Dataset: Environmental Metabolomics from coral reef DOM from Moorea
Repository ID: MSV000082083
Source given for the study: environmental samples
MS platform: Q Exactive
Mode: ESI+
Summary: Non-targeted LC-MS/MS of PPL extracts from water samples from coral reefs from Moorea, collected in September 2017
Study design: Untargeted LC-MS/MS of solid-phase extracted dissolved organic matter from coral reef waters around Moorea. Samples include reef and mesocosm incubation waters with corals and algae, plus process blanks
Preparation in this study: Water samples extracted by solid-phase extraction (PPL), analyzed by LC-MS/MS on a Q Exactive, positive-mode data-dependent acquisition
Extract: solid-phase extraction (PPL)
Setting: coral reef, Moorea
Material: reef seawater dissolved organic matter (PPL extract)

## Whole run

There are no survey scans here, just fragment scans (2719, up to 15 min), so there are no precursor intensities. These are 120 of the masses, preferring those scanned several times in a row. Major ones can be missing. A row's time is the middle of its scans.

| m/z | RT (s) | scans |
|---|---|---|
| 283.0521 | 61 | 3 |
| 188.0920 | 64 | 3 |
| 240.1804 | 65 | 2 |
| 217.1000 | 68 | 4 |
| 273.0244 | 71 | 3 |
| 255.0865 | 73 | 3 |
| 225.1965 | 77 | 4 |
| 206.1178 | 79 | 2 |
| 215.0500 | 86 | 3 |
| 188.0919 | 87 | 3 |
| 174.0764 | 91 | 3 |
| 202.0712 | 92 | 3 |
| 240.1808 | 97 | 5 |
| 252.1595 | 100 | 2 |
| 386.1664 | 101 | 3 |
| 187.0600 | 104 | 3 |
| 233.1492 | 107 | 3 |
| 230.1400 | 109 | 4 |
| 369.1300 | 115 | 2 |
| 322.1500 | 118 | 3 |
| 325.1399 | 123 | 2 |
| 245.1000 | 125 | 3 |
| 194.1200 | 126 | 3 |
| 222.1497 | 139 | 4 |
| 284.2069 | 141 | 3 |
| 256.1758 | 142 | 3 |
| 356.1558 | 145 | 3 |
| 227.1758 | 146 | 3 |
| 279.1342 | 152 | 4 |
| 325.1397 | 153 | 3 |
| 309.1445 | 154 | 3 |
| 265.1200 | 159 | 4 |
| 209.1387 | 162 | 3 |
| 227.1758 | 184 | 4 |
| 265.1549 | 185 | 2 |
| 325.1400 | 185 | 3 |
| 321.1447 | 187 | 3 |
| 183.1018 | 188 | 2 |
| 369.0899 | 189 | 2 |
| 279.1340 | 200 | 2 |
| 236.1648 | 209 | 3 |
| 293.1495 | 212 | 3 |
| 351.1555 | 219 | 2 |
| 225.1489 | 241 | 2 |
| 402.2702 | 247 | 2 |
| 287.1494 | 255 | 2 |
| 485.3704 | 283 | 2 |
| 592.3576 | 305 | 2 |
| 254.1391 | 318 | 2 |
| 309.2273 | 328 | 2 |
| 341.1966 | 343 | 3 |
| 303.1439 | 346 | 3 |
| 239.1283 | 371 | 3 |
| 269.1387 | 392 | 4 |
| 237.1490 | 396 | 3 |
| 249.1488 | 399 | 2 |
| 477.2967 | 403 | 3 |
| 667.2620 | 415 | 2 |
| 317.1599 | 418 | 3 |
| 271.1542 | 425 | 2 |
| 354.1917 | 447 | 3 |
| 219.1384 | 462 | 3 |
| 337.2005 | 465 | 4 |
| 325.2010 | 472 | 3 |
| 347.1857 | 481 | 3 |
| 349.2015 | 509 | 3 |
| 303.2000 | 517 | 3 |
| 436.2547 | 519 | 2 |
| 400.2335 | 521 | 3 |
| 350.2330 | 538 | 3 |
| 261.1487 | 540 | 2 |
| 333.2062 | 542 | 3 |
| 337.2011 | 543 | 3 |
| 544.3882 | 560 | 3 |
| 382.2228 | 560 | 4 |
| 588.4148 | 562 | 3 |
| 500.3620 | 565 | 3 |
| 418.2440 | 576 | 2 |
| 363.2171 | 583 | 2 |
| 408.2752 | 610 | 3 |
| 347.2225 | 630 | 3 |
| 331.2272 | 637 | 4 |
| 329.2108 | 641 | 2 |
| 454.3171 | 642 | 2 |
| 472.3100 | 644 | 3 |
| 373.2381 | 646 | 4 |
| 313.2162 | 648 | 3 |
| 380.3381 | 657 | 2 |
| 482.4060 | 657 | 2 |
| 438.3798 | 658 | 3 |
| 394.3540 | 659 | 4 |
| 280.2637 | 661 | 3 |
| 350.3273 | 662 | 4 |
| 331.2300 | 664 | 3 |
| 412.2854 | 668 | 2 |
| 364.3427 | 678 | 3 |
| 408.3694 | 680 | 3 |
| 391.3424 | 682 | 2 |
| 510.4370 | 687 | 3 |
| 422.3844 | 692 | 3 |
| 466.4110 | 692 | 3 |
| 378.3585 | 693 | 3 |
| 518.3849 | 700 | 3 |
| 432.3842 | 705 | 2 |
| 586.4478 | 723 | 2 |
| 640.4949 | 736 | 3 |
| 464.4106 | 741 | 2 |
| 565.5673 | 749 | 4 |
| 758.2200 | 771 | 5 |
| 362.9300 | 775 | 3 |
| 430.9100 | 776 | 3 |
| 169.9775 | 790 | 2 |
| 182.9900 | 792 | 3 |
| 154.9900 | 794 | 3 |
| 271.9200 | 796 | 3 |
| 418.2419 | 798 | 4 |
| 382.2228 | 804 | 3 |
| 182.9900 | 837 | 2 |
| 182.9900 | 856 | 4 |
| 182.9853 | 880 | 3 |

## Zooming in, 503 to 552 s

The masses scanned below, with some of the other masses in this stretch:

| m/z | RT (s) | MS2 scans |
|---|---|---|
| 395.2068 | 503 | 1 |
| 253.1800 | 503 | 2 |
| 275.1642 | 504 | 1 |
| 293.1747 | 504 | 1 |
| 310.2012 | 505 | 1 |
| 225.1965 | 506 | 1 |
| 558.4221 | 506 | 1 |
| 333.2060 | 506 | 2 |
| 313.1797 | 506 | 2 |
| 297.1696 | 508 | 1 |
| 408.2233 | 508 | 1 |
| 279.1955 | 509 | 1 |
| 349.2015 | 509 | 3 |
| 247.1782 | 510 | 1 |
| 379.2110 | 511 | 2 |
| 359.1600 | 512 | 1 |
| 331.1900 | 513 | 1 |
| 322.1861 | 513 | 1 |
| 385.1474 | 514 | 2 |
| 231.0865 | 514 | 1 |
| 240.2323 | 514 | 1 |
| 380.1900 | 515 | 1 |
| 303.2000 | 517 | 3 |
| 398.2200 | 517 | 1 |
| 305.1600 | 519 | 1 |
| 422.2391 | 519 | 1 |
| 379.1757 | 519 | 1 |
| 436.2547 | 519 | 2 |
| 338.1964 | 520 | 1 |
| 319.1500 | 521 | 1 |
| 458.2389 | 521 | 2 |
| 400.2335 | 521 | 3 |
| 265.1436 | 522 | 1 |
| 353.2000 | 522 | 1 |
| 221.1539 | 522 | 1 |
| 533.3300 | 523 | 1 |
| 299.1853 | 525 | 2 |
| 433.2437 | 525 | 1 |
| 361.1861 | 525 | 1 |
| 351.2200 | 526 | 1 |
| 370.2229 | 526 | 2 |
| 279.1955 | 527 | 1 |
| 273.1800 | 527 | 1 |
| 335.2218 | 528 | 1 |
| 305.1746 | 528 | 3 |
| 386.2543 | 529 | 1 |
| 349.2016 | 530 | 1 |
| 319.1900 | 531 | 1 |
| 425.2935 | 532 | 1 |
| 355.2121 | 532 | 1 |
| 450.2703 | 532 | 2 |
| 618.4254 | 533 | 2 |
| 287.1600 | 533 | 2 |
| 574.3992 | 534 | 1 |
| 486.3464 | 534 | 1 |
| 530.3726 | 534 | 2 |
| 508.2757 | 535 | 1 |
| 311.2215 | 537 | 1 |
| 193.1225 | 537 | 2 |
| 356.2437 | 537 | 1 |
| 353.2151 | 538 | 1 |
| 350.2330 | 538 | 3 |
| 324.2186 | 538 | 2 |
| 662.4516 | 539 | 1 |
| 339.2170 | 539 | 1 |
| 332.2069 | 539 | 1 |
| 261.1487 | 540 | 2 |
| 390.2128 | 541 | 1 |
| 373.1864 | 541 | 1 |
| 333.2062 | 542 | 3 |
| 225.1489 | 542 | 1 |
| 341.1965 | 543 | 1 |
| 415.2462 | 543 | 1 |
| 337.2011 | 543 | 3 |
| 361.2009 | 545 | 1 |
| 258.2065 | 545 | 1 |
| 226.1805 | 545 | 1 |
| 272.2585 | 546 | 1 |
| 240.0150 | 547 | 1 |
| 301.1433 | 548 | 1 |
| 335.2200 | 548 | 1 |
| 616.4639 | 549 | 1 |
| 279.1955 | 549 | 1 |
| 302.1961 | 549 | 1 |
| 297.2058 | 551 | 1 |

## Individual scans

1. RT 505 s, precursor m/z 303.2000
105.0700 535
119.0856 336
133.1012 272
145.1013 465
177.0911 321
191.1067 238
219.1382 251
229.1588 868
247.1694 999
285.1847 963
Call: Reads as calcium adduct ion (CaC18H31O+).

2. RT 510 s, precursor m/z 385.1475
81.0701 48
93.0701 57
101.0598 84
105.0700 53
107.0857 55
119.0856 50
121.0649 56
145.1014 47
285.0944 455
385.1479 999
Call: Tentative composition C16H26NaO9+. This spectrum alone may not be enough to confirm it.

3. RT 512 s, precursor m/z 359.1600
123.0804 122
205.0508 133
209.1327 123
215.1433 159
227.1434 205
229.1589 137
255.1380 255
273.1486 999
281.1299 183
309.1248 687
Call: Ranked ion formulas (unconfirmed): C19H23N2O5+ 0.85. If right, neutral C19H22N2O5, [M+H]+. Under C19H23N2O5+: assigned product ions: 309.1248 C18H17N2O3+, 273.1486 C17H21O3+, 255.1380 C17H19O2+.

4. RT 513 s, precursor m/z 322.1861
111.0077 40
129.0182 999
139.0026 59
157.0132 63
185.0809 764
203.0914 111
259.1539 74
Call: [M+NH4]+ of C14H24O7; a weak lead is 1,3-Dibutyl citrate, CCCCOC(=O)CC(O)(CC(=O)OCCCC)C(=O)O or something close to it.
Chance of each structure for C14H24O7 [M+NH4]+: 1,3-Dibutyl citrate, CCCCOC(=O)CC(O)(CC(=O)OCCCC)C(=O)O: 0.28 | 5-butoxy-3-butoxycarbonyl-3-hydroxy-5-oxopentanoic acid, CCCCOC(=O)CC(O)(CC(=O)O)C(=O)OCCCC: 0.09 | not listed: 0.63

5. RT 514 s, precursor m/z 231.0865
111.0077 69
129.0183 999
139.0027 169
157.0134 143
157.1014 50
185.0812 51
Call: Peaks explained: 157.0134 C6H5O5+, 129.0183 C5H5O4+, 111.0077 C5H3O3+. The ion is C10H15O6+.

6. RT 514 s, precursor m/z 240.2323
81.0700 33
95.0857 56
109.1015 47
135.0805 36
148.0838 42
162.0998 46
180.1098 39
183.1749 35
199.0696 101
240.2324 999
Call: Tentative composition C15H30NO+. A better scan would help confirm this.

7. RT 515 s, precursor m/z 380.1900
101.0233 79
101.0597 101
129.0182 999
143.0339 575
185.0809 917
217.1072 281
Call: Ion C16H30NO9+, likely [M+NH4]+ of C16H26O9; structure open.

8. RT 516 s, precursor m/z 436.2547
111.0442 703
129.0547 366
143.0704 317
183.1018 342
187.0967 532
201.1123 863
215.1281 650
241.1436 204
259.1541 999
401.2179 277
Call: Likely (AA-BD)2 linear, O=C(O)CCCCC(=O)OCCCCOC(=O)CCCCC(=O)OCCCCO or a close isomer (C20H34O9, [M+NH4]+).

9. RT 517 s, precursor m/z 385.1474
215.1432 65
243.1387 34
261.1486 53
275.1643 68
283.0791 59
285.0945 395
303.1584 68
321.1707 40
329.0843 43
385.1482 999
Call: Ion C16H26NaO9+, likely [M+Na]+ of C16H26O9; structure open. Another ion of the same compound would help confirm this.

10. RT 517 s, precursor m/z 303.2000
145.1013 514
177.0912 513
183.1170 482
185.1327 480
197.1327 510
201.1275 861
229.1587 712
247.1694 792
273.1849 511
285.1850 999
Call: Reads as calcium adduct ion (CaC18H31O+).

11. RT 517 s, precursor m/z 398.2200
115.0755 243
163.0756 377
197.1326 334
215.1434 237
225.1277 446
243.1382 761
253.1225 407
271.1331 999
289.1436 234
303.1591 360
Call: Reads as calcium adduct ion (CaC16H38O8+).

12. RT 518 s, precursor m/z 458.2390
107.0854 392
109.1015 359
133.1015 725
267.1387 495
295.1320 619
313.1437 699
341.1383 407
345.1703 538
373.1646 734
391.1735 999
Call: Ion C22H36NO9+, likely [M+NH4]+ of C22H32O9; structure open.

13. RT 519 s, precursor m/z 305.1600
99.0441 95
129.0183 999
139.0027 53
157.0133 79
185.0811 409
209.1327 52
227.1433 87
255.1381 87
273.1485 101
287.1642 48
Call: Ion C14H25O7+, likely [M+H]+ of C14H24O7; structure open.

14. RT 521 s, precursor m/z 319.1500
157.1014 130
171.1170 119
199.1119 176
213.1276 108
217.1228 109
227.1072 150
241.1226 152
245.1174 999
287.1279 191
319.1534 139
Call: Reads as calcium adduct ion (CaC13H29NO3S+).

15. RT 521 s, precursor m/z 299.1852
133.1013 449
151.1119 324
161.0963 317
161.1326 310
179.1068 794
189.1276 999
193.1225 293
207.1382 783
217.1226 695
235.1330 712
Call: Ion C16H27O5+, likely [M+H]+ of C16H26O5; structure open.

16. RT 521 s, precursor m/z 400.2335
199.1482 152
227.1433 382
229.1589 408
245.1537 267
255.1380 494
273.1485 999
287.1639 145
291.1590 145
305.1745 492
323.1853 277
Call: Ion C20H34NO7+, likely [M+NH4]+ of C20H30O7; structure open.

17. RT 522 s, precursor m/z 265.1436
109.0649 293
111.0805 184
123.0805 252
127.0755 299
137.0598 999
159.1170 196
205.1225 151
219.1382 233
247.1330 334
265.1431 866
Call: The ion is C15H21O4+.

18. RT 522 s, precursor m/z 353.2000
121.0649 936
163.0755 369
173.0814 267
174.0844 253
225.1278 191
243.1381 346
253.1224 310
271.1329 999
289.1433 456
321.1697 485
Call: Reads as calcium adduct ion (CaC18H33O4+).

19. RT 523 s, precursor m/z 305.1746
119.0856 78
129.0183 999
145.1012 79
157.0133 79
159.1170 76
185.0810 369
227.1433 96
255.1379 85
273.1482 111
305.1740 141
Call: The ion is C18H25O4+. A better scan would help confirm this.

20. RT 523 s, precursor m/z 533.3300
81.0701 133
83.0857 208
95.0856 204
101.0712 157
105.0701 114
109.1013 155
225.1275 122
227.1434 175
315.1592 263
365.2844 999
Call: Ranked ion formulas (unconfirmed): C31H49O5S+ 0.74. Under C31H49O5S+: fragment formulas: 365.2844 C26H37O+, 315.1592 C19H23O4+.

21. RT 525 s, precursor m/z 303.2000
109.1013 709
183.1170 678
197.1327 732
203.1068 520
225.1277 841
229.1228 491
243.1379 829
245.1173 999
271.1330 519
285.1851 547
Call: By mass alone: 109.1013 C8H13+.

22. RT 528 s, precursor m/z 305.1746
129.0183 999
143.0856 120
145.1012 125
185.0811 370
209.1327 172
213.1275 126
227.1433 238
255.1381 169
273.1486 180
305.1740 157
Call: Tentative composition C18H25O4+. A better scan would help confirm this.

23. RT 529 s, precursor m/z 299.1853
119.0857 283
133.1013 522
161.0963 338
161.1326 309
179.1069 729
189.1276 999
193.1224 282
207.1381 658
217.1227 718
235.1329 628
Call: Assigned ions: 235.1329 C14H19O3+, 217.1227 C14H17O2+, 207.1381 C13H19O2+, 189.1276 C13H17O+, 179.1069 C11H15O2+, 133.1013 C10H13+. Ion C16H27O5+, likely [M+H]+ of C16H26O5; structure open.

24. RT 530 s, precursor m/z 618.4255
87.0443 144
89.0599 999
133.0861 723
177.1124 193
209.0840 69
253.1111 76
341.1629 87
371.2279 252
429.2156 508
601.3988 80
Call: By mass alone: 133.0861 C6H13O3+, 89.0599 C4H9O2+, 87.0443 C4H7O2+. Possible markers: 133.0861 (polyethylene glycol unit), 89.0599 (polyethylene glycol unit).

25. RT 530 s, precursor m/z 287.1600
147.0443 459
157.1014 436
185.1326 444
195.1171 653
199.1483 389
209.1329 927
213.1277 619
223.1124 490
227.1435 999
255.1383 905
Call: Not annotated.

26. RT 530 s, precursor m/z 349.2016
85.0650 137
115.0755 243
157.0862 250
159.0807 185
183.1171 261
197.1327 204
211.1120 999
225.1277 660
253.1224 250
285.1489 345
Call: Assigned ions: 285.1489 C18H21O3+, 183.1171 C14H15+. Tentative composition C20H29O5+.

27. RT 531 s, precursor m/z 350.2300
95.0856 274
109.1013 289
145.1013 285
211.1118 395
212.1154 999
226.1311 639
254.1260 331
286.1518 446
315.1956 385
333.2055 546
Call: The ion is C18H33NNaO4+. Another ion of the same compound would help confirm this.

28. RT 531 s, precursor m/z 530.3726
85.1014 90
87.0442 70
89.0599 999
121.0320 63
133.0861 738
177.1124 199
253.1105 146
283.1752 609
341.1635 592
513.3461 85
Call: Peaks explained: 283.1752 C12H27O7+, 177.1124 C8H17O4+, 133.0861 C6H13O3+, 89.0599 C4H9O2+. Tentative composition C25H56NO8S+.

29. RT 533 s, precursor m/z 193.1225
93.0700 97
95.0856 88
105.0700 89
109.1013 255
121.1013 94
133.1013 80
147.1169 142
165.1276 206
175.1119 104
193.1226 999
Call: The ion is C12H17O2+.

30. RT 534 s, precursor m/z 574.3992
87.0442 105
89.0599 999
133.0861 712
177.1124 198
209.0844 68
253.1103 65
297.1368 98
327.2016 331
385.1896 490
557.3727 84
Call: By mass alone: 133.0861 C6H13O3+, 89.0599 C4H9O2+, 87.0442 C4H7O2+. Possible markers: 133.0861 (polyethylene glycol unit), 89.0599 (polyethylene glycol unit).

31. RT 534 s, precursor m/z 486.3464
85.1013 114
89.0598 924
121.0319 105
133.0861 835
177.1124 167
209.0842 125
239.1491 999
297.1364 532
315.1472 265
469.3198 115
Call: Ion C23H52NO7S+, likely [M+NH4]+ of C23H48O7S; structure open.

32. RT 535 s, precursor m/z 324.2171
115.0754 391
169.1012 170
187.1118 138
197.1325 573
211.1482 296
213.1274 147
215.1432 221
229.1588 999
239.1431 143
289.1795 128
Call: The ion is C18H30NO4+.

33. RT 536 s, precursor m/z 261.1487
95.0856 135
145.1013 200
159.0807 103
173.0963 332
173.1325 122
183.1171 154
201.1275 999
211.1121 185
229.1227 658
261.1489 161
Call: The ion is C16H21O3+.

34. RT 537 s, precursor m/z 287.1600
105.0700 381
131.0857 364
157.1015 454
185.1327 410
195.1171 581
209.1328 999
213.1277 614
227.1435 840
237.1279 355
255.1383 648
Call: By mass alone: 131.0857 C10H11+, 105.0700 C8H9+.

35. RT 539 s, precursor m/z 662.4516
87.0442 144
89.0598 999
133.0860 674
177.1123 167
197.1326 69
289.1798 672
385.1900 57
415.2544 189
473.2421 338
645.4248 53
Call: By mass alone: 133.0860 C6H13O3+, 89.0598 C4H9O2+, 87.0442 C4H7O2+. Possible markers: 133.0860 (polyethylene glycol unit), 89.0598 (polyethylene glycol unit).

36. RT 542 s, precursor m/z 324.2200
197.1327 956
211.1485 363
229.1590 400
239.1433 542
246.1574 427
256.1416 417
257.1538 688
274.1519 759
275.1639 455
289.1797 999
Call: Not annotated.

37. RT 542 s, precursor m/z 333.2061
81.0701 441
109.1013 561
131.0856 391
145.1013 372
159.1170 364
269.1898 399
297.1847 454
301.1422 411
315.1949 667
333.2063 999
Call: The ion is C20H29O4+.

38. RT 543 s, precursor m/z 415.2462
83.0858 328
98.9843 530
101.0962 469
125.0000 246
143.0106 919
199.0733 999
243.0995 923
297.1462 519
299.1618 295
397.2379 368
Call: Level 3: C18H39O8P | [M+H]+ | CCCCOCCOP(=O)(OCCOCCCC)OCCOCCC(C)O or isomer

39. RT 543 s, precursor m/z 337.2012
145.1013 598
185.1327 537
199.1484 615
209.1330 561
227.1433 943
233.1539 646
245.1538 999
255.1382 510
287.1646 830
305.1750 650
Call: Fragment formulas: 305.1750 C18H25O4+, 287.1646 C18H23O3+, 245.1538 C16H21O2+, 233.1539 C15H21O2+, 227.1433 C16H19O+, 199.1484 C15H19+. Ion C19H29O5+, likely [M+H]+ of C19H28O5; structure open.

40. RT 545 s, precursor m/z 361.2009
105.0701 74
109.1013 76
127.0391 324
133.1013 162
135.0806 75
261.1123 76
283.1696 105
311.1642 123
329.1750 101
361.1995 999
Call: The ion is C21H29O5+.

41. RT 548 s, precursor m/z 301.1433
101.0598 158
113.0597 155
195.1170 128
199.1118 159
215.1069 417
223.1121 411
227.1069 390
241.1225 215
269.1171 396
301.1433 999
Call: Assigned ions: 269.1171 C17H17O3+, 241.1225 C16H17O2+, 227.1069 C15H15O2+, 223.1121 C16H15O+, 215.1069 C14H15O2+, 199.1118 C14H15O+. The ion is C18H21O4+.

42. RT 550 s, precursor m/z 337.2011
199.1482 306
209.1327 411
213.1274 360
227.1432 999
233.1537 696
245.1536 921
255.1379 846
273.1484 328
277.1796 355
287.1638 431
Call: Assigned product ions: 245.1536 C16H21O2+, 227.1432 C16H19O+. Ion C19H29O5+, likely [M+H]+ of C19H28O5; structure open.

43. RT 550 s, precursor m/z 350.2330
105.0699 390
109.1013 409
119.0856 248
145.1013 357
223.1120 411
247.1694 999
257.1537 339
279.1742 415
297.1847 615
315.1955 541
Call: Ion C20H32NO4+, likely [M+NH4]+ of C20H28O4; structure open.

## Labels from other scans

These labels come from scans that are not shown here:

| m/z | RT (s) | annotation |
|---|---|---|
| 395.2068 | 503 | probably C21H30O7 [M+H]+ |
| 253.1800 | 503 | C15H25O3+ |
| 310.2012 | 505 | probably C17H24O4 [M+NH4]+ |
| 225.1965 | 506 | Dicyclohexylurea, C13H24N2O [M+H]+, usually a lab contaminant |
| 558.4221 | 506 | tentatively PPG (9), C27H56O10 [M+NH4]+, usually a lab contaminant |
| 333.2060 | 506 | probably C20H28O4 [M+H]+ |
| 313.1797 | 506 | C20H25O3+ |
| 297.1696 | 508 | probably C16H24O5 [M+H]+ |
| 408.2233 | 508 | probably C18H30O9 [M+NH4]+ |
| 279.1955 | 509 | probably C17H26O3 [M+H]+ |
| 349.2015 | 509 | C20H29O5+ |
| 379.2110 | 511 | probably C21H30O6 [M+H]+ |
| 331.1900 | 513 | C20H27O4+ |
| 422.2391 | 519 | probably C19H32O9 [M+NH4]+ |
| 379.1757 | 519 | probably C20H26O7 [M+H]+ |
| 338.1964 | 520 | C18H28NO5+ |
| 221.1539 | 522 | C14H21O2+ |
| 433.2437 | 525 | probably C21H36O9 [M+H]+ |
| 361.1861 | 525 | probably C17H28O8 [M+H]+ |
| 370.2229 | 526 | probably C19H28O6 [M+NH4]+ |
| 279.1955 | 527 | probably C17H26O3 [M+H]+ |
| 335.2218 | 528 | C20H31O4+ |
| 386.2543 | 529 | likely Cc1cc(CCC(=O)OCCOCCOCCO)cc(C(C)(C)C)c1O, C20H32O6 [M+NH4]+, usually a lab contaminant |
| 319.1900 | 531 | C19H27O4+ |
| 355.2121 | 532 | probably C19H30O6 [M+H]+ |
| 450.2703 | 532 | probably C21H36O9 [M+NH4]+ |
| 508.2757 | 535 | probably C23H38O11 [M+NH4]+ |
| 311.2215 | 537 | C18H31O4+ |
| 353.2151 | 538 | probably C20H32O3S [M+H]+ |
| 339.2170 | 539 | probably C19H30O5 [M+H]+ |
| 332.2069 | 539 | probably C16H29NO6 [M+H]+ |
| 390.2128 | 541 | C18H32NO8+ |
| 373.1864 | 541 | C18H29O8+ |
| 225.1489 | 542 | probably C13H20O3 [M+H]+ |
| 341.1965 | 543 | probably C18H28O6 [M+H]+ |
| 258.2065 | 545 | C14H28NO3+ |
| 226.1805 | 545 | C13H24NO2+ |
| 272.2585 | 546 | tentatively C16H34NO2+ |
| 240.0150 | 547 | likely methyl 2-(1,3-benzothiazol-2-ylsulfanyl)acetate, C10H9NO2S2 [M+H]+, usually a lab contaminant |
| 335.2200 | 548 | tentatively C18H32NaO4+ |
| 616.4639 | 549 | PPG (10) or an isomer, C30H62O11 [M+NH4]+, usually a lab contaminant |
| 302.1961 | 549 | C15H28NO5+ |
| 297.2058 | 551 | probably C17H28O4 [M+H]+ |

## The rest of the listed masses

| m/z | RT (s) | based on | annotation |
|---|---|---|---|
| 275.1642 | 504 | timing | probably [M+H-H2O]+ of the molecule that gives 310.2012 (C17H24O4) |
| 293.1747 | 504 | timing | probably [M+H]+ of the molecule that gives 310.2012 (C17H24O4) |
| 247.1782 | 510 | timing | probably [M+Na]+ of the molecule that gives 225.1965 (Dicyclohexylurea), usually a lab contaminant |
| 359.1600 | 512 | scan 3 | unknown |
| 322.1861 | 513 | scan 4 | tentatively 1,3-Dibutyl citrate or an isomer, C14H24O7 [M+NH4]+, usually a lab contaminant |
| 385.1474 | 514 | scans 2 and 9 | probably C16H26O9 [M+Na]+ |
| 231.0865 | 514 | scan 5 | C10H15O6+ |
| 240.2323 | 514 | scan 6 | tentatively C15H30NO+ |
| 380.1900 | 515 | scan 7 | probably C16H26O9 [M+NH4]+ |
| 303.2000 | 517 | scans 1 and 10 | probably a calcium adduct ion |
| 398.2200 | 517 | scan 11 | probably a calcium adduct ion |
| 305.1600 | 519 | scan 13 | probably C14H24O7 [M+H]+ |
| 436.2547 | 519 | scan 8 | likely (AA-BD)2 linear or an isomer, C20H34O9 [M+NH4]+, usually a lab contaminant |
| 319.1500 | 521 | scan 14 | probably a calcium adduct ion |
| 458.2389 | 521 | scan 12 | probably C22H32O9 [M+NH4]+ |
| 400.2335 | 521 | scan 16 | probably C20H30O7 [M+NH4]+ |
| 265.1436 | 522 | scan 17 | C15H21O4+ |
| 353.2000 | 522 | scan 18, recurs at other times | probably a calcium adduct ion (perhaps background, or a peak's tail) |
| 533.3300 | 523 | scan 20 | unknown |
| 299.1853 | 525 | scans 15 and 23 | probably C16H26O5 [M+H]+ |
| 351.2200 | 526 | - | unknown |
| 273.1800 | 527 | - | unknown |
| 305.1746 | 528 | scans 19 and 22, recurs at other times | probably C18H25O4+ (perhaps background, or a peak's tail) |
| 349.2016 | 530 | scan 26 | tentatively C20H29O5+ |
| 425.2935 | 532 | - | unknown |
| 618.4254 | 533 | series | likely an ethoxylated polymer, one of a series 44.026 Da apart in neutral mass |
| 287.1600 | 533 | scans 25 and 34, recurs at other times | unknown (perhaps background, or a peak's tail) |
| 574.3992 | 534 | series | likely an ethoxylated polymer, one of a series 44.026 Da apart in neutral mass |
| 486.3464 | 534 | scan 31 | probably C23H48O7S [M+NH4]+, in a PEG-type series, so probably a contaminant |
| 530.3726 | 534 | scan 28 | tentatively C25H56NO8S+, in a PEG-type series, so probably a contaminant |
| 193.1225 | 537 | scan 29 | C12H17O2+ |
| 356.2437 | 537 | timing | probably [M+NH4]+ of the molecule that gives 339.2170 (C19H30O5) |
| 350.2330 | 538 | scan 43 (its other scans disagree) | probably C20H28O4 [M+NH4]+ |
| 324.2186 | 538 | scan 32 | C18H30NO4+ |
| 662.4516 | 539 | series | likely an ethoxylated polymer, one of a series 44.026 Da apart in neutral mass |
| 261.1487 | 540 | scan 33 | C16H21O3+ |
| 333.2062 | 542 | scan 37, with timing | probably [M+H]+ of the molecule that gives 350.2330 (C20H28O4) |
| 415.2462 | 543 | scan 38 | tentatively CCCCOCCOP(=O)(OCCOCCCC)OCCOCCC(C)O or an isomer, C18H39O8P [M+H]+, usually a lab contaminant |
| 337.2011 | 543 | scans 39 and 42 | probably C19H28O5 [M+H]+ |
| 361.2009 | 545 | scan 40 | C21H29O5+ |
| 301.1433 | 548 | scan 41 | C18H21O4+ |
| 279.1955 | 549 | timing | probably [M+H-H2O]+ of the molecule that gives 297.2058 (C17H28O4) |

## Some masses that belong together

- At 505 s, 3 masses probably come from one molecule, C17H24O4: 310.2012 [M+NH4]+, 293.1747 [M+H]+ and 275.1642 [M+H-H2O]+.
- At 506 s, 2 masses probably come from one molecule, Dicyclohexylurea (C13H24N2O), usually a lab contaminant: 225.1965 [M+H]+ and 247.1782 [M+Na]+.
- At 538 s, 2 masses probably come from one molecule, C20H28O4: 350.2330 [M+NH4]+ and 333.2062 [M+H]+.
- At 539 s, 2 masses probably come from one molecule, C19H30O5: 339.2170 [M+H]+ and 356.2437 [M+NH4]+.
- At 551 s, 2 masses probably come from one molecule, C17H28O4: 297.2058 [M+H]+ and 279.1955 [M+H-H2O]+.